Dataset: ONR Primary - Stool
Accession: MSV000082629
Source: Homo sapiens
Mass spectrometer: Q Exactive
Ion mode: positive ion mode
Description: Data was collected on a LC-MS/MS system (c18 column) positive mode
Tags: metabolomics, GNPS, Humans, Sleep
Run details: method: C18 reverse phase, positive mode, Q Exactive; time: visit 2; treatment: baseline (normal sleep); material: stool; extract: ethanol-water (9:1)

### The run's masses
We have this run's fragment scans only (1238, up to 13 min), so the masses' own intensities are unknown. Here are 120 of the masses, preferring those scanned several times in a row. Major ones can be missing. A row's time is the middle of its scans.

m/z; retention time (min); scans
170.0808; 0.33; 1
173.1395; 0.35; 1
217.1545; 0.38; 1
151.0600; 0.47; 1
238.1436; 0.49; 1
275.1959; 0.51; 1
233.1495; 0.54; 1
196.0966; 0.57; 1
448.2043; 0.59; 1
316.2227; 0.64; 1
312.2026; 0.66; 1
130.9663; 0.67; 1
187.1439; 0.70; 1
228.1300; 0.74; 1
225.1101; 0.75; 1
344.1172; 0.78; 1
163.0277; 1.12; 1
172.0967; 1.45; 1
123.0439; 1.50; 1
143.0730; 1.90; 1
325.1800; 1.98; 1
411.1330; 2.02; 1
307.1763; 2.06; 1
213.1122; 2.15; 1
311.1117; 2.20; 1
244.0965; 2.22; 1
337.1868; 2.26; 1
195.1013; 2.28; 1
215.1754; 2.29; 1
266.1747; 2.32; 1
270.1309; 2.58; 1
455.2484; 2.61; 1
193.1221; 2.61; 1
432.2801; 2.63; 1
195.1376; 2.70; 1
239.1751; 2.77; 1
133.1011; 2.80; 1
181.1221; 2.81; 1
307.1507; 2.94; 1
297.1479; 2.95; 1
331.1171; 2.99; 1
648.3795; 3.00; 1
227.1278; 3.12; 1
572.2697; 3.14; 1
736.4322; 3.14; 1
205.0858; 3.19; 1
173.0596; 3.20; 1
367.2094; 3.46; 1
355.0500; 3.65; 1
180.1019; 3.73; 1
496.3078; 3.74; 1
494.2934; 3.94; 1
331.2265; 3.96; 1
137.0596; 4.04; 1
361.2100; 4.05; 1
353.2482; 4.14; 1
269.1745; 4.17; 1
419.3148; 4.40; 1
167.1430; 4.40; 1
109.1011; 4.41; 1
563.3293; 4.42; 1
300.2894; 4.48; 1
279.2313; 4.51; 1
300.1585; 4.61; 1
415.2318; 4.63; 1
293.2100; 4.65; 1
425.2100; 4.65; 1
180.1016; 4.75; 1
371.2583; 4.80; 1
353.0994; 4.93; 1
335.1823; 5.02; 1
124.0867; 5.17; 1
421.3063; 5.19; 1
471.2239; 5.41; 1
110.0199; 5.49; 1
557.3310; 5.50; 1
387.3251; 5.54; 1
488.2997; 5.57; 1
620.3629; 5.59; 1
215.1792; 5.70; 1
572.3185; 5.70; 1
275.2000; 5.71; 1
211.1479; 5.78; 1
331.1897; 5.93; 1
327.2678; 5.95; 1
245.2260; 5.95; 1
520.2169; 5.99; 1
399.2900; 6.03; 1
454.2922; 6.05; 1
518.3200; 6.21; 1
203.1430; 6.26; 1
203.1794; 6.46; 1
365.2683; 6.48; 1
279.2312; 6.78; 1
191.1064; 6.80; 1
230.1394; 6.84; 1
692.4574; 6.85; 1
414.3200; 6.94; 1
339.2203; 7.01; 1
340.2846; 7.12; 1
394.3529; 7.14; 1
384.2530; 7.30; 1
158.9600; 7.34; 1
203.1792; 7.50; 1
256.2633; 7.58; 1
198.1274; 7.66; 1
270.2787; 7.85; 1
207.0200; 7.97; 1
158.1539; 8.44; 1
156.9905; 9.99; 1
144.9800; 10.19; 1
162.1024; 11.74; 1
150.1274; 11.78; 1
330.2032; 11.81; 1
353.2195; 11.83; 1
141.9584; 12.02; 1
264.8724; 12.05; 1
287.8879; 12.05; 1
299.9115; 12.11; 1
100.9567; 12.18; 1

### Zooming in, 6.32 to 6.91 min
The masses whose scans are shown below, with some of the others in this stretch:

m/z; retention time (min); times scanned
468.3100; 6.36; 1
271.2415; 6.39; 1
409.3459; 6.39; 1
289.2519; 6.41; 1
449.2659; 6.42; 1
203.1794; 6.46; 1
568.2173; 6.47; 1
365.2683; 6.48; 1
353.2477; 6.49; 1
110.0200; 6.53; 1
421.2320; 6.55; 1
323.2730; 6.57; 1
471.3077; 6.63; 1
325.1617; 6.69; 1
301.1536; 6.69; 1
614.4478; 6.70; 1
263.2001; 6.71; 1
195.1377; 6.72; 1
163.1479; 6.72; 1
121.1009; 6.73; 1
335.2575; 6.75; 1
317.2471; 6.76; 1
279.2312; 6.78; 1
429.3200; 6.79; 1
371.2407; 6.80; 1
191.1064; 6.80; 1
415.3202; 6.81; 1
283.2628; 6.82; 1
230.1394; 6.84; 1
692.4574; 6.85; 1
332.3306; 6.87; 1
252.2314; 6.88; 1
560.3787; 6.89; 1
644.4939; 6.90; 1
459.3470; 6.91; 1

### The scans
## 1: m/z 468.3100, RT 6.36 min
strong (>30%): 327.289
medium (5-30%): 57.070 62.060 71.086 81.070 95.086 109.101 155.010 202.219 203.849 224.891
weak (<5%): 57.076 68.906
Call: Lipid: LPE 17:0 (C22H46NO7P, [M+H]+).
Peaks:
  57.070 = C4H9+
  62.060 = C2H8NO+
  71.086 = C5H11+
  81.070 = C6H9+
  95.086 = C7H11+
  109.101 = C8H13+
  155.010 = C3H8O5P+
  327.289 = C20H39O3+

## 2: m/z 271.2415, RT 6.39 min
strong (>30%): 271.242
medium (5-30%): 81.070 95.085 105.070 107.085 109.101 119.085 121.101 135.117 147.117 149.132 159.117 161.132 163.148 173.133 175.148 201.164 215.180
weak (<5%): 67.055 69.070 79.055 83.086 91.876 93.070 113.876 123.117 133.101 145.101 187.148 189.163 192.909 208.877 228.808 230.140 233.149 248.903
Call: Composition C20H31+; not identified further. Estimated probability 1.00.
Peaks:
  67.055 = C5H7+
  69.070 = C5H9+
  79.055 = C6H7+
  81.070 = C6H9+
  83.086 = C6H11+
  93.070 = C7H9+
  95.085 = C7H11+
  105.070 = C8H9+
  107.085 = C8H11+
  109.101 = C8H13+
  119.085 = C9H11+
  121.101 = C9H13+
  123.117 = C9H15+
  133.101 = C10H13+
  135.117 = C10H15+
  145.101 = C11H13+
  147.117 = C11H15+
  149.132 = C11H17+
  159.117 = C12H15+
  161.132 = C12H17+
  163.148 = C12H19+
  173.133 = C13H17+ loss of C7H14
  175.148 = C13H19+ loss of C7H12
  187.148 = C14H19+ loss of C6H12
  189.163 = C14H21+ loss of C6H10
  201.164 = C15H21+ loss of C5H10
  215.180 = C16H23+ loss of C4H8
  271.242 = C20H31+ (precursor)

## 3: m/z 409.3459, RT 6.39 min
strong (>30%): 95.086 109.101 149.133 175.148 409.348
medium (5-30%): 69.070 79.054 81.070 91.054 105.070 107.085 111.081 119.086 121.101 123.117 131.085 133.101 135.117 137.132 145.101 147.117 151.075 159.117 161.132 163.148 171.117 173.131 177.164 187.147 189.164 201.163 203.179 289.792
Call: Composition C29H45O+; not identified further. Estimated probability 1.00.
Peaks:
  69.070 = C5H9+
  79.054 = C6H7+
  81.070 = C6H9+
  91.054 = C7H7+
  95.086 = C7H11+
  105.070 = C8H9+
  107.085 = C8H11+
  109.101 = C8H13+
  111.081 = C7H11O+
  119.086 = C9H11+
  121.101 = C9H13+
  123.117 = C9H15+
  131.085 = C10H11+
  133.101 = C10H13+
  135.117 = C10H15+
  137.132 = C10H17+
  145.101 = C11H13+
  147.117 = C11H15+
  149.133 = C11H17+
  159.117 = C12H15+
  161.132 = C12H17+
  163.148 = C12H19+
  171.117 = C13H15+
  175.148 = C13H19+
  177.164 = C13H21+
  187.147 = C14H19+
  189.164 = C14H21+
  201.163 = C15H21+
  203.179 = C15H23+
  409.348 = C29H45O+ (precursor)

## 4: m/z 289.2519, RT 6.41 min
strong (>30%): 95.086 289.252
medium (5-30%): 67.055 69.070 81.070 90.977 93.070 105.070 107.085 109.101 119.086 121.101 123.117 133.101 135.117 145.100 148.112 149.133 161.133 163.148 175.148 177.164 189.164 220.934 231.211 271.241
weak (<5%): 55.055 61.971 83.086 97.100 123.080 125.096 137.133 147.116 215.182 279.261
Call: Composition C20H33O+; not identified further. Estimated probability 1.00.
Peaks:
  55.055 = C4H7+
  67.055 = C5H7+
  69.070 = C5H9+
  81.070 = C6H9+
  83.086 = C6H11+
  93.070 = C7H9+
  95.086 = C7H11+
  97.100 = C7H13+
  105.070 = C8H9+
  107.085 = C8H11+
  109.101 = C8H13+
  119.086 = C9H11+
  121.101 = C9H13+
  123.080 = C8H11O+
  123.117 = C9H15+
  125.096 = C8H13O+
  133.101 = C10H13+
  135.117 = C10H15+
  137.133 = C10H17+
  145.100 = C11H13+
  147.116 = C11H15+
  149.133 = C11H17+
  161.133 = C12H17+
  163.148 = C12H19+
  175.148 = C13H19+
  177.164 = C13H21+
  189.164 = C14H21+
  231.211 = C17H27+ loss of C3H6O
  271.241 = C20H31+ loss of H2O
  289.252 = C20H33O+ (precursor)

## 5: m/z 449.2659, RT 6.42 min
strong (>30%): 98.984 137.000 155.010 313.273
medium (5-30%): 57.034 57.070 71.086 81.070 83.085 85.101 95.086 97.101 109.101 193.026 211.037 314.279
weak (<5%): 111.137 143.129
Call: Tentative formulas, best first: C22H42O7P+ 0.61. If right, neutral C22H41O7P, [M+H]+. Assuming C22H42O7P+: assigned ions: 313.273 C19H37O3+, 211.037 C6H12O6P+, 193.026 C6H10O5P+, 155.010 C3H8O5P+, 137.000 C3H6O4P+, 109.101 C8H13+, 98.984 H4O4P+, 97.101 C7H13+, 95.086 C7H11+, 85.101 C6H13+, 83.085 C6H11+, 81.070 C6H9+, 71.086 C5H11+, 57.070 C4H9+, 57.034 C3H5O+.

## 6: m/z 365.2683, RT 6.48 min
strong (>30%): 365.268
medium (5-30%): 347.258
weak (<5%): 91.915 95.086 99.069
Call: Composition C22H37O4+; not identified further. Estimated probability 0.96.
Structure candidates for C22H36O4 [M+H]+, most likely first:
  2,4-dihydroxy-6-pentadecylbenzoic acid, CCCCCCCCCCCCCCCc1cc(O)cc(O)c1C(=O)O 0.12
  CCCC12CCCC(O1)C1(C(=O)OC)CCCCCCCCCC2C1=O 0.04
  something else 0.84
Peaks:
  95.086 = C7H11+
  347.258 = C22H35O3+ loss of H2O
  365.268 = C22H37O4+ (precursor)

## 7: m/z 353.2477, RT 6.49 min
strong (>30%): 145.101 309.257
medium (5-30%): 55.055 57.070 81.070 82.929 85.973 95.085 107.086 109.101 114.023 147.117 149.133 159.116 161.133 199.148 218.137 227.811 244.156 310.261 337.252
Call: Tentative formulas, best first: C24H33O2+ 0.59. Assuming C24H33O2+: assigned product ions: 309.257 C23H33+, 199.148 C15H19+, 161.133 C12H17+, 159.116 C12H15+, 149.133 C11H17+, 147.117 C11H15+, 145.101 C11H13+, 109.101 C8H13+, 107.086 C8H11+, 95.085 C7H11+, 81.070 C6H9+, 57.070 C4H9+, 55.055 C4H7+.

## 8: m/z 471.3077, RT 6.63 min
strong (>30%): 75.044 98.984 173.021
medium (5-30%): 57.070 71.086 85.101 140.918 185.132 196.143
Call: A weak lead: LPG O-16:0, C22H47O8P, [M+H]+. Estimated probability 0.68.
Peaks:
  57.070 = C4H9+
  71.086 = C5H11+
  75.044 = C3H7O2+
  85.101 = C6H13+
  98.984 = H4O4P+
  173.021 = C3H10O6P+
  185.132 = C14H17+

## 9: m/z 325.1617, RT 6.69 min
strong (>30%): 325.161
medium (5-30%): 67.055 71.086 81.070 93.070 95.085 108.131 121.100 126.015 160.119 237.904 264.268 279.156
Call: Ion formula probably C15H26NaO6+. Estimated probability 0.74.
Peaks:
  67.055 = C5H7+
  71.086 = C5H11+
  81.070 = C6H9+
  93.070 = C7H9+
  95.085 = C7H11+
  121.100 = C9H13+
  279.156 = C14H24NaO4+ loss of CH2O2
  325.161 = C15H26NaO6+ (precursor)

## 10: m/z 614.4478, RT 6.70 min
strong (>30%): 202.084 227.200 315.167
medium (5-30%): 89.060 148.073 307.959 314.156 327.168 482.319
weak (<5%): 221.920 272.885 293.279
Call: Composition C30H64NO11+; not identified further. Estimated probability 0.90. Likely class: Fatty Acyls.
Peaks:
  89.060 = C4H9O2+
  227.200 = C14H27O2+
  315.167 = C15H25NO6+•
  327.168 = C16H25NO6+•

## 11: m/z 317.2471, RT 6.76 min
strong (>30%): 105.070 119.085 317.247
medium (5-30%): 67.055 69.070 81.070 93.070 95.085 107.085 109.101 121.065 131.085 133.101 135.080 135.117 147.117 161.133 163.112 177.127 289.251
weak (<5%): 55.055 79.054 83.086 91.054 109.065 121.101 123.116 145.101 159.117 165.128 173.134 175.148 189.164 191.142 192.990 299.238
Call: Composition C21H33O2+; not identified further. Estimated probability 0.99.
Peaks:
  55.055 = C4H7+
  67.055 = C5H7+
  69.070 = C5H9+
  79.054 = C6H7+
  81.070 = C6H9+
  83.086 = C6H11+
  91.054 = C7H7+
  93.070 = C7H9+
  95.085 = C7H11+
  105.070 = C8H9+
  107.085 = C8H11+
  109.065 = C7H9O+
  109.101 = C8H13+
  119.085 = C9H11+
  121.065 = C8H9O+
  121.101 = C9H13+
  123.116 = C9H15+
  131.085 = C10H11+
  133.101 = C10H13+
  135.080 = C9H11O+
  135.117 = C10H15+
  145.101 = C11H13+
  147.117 = C11H15+
  159.117 = C12H15+
  161.133 = C12H17+
  163.112 = C11H15O+
  165.128 = C11H17O+
  175.148 = C13H19+
  177.127 = C12H17O+
  189.164 = C14H21+
  191.142 = C13H19O+
  299.238 = C21H31O+ loss of H2O
  317.247 = C21H33O2+ (precursor)

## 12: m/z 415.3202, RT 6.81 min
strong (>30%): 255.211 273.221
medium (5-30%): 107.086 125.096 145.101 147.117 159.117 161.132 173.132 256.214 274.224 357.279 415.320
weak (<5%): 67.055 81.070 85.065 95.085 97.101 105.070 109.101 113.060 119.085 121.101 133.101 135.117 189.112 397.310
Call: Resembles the [M+H]+ spectrum of Tigogenin (CC1CCC2(OC1)OC1CC3C4CCC5CC(O)CCC5(C)C4CCC3(C)C1C2C, m/z 417.3363); the precursor differs by -H2. 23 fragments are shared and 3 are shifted. Ion C27H43O3+, neutral C27H42O3. Probably two fewer hydrogens (one more ring or double bond); the site is not known. The formula is firmer than the structure.
Peaks:
  67.055 = C5H7+
  81.070 = C6H9+
  95.085 = C7H11+
  105.070 = C8H9+
  107.086 = C8H11+
  109.101 = C8H13+
  119.085 = C9H11+
  121.101 = C9H13+
  125.096 = C8H13O+
  133.101 = C10H13+
  135.117 = C10H15+
  145.101 = C11H13+
  147.117 = C11H15+
  159.117 = C12H15+
  161.132 = C12H17+
  173.132 = C13H17+
  255.211 = C19H27+
  273.221 = C19H29O+
  415.320 = C27H43O3+ (precursor)

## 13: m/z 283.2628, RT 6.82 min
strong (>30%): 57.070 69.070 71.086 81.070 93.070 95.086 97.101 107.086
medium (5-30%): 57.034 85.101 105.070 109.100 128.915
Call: Composition C18H35O2+; not identified further. Estimated probability 1.00.
Peaks:
  57.034 = C3H5O+
  57.070 = C4H9+
  69.070 = C5H9+
  71.086 = C5H11+
  81.070 = C6H9+
  85.101 = C6H13+
  93.070 = C7H9+
  95.086 = C7H11+
  97.101 = C7H13+
  105.070 = C8H9+
  107.086 = C8H11+
  109.100 = C8H13+

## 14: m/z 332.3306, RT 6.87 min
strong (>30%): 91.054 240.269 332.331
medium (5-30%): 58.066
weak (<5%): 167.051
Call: Composition C23H42N+; not identified further. Estimated probability 1.00. Likely class: Benzene and substituted derivatives.
Peaks:
  58.066 = C3H8N+
  91.054 = C7H7+
  240.269 = C16H34N+ loss of C7H8
  332.331 = C23H42N+ (precursor)

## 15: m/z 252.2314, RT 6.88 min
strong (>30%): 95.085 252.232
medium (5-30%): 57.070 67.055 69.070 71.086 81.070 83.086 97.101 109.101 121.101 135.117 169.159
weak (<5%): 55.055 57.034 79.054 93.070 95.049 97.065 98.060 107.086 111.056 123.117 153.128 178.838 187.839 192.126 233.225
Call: Composition C16H30NO+; not identified further. Estimated probability 0.95.
Peaks:
  55.055 = C4H7+
  57.034 = C3H5O+
  57.070 = C4H9+
  67.055 = C5H7+
  69.070 = C5H9+
  71.086 = C5H11+
  79.054 = C6H7+
  81.070 = C6H9+
  83.086 = C6H11+
  93.070 = C7H9+
  95.049 = C6H7O+
  95.085 = C7H11+
  97.065 = C6H9O+
  97.101 = C7H13+
  98.060 = C5H8NO+
  107.086 = C8H11+
  109.101 = C8H13+
  121.101 = C9H13+
  123.117 = C9H15+
  135.117 = C10H15+
  153.128 = C10H17O+ loss of C6H13N
  169.159 = C11H21O+ loss of C5H9N
  252.232 = C16H30NO+ (precursor)

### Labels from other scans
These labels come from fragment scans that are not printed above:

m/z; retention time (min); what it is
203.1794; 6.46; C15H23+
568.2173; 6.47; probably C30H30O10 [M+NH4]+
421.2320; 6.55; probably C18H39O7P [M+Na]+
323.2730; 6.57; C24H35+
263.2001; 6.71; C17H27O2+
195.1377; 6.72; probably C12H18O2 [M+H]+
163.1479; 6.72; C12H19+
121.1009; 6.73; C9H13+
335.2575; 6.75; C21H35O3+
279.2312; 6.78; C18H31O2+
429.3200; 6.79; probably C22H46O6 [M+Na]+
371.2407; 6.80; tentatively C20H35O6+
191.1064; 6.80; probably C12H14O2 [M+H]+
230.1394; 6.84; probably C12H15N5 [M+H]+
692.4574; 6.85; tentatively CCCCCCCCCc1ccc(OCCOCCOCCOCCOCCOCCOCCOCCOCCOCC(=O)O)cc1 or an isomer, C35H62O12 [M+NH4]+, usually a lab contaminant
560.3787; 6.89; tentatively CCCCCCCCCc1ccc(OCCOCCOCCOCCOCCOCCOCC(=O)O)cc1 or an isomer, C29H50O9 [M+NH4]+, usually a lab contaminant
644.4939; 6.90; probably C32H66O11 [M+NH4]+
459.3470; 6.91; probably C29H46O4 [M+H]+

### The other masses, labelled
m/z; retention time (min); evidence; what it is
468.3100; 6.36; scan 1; LPE 17:0, C22H46NO7P [M+H]+
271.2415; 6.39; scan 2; C20H31+
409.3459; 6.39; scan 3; C29H45O+
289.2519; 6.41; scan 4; C20H33O+
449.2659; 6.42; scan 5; not assigned
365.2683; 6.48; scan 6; C22H37O4+
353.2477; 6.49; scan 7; not assigned
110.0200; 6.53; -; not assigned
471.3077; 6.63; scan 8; tentatively LPG O-16:0, C22H47O8P [M+H]+
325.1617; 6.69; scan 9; tentatively C15H26NaO6+
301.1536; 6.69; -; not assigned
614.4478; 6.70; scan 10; C30H64NO11+
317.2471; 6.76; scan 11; C21H33O2+
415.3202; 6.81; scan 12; probably C27H42O3 [M+H]+
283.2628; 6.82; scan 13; C18H35O2+
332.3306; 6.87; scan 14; C23H42N+
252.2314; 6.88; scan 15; C16H30NO+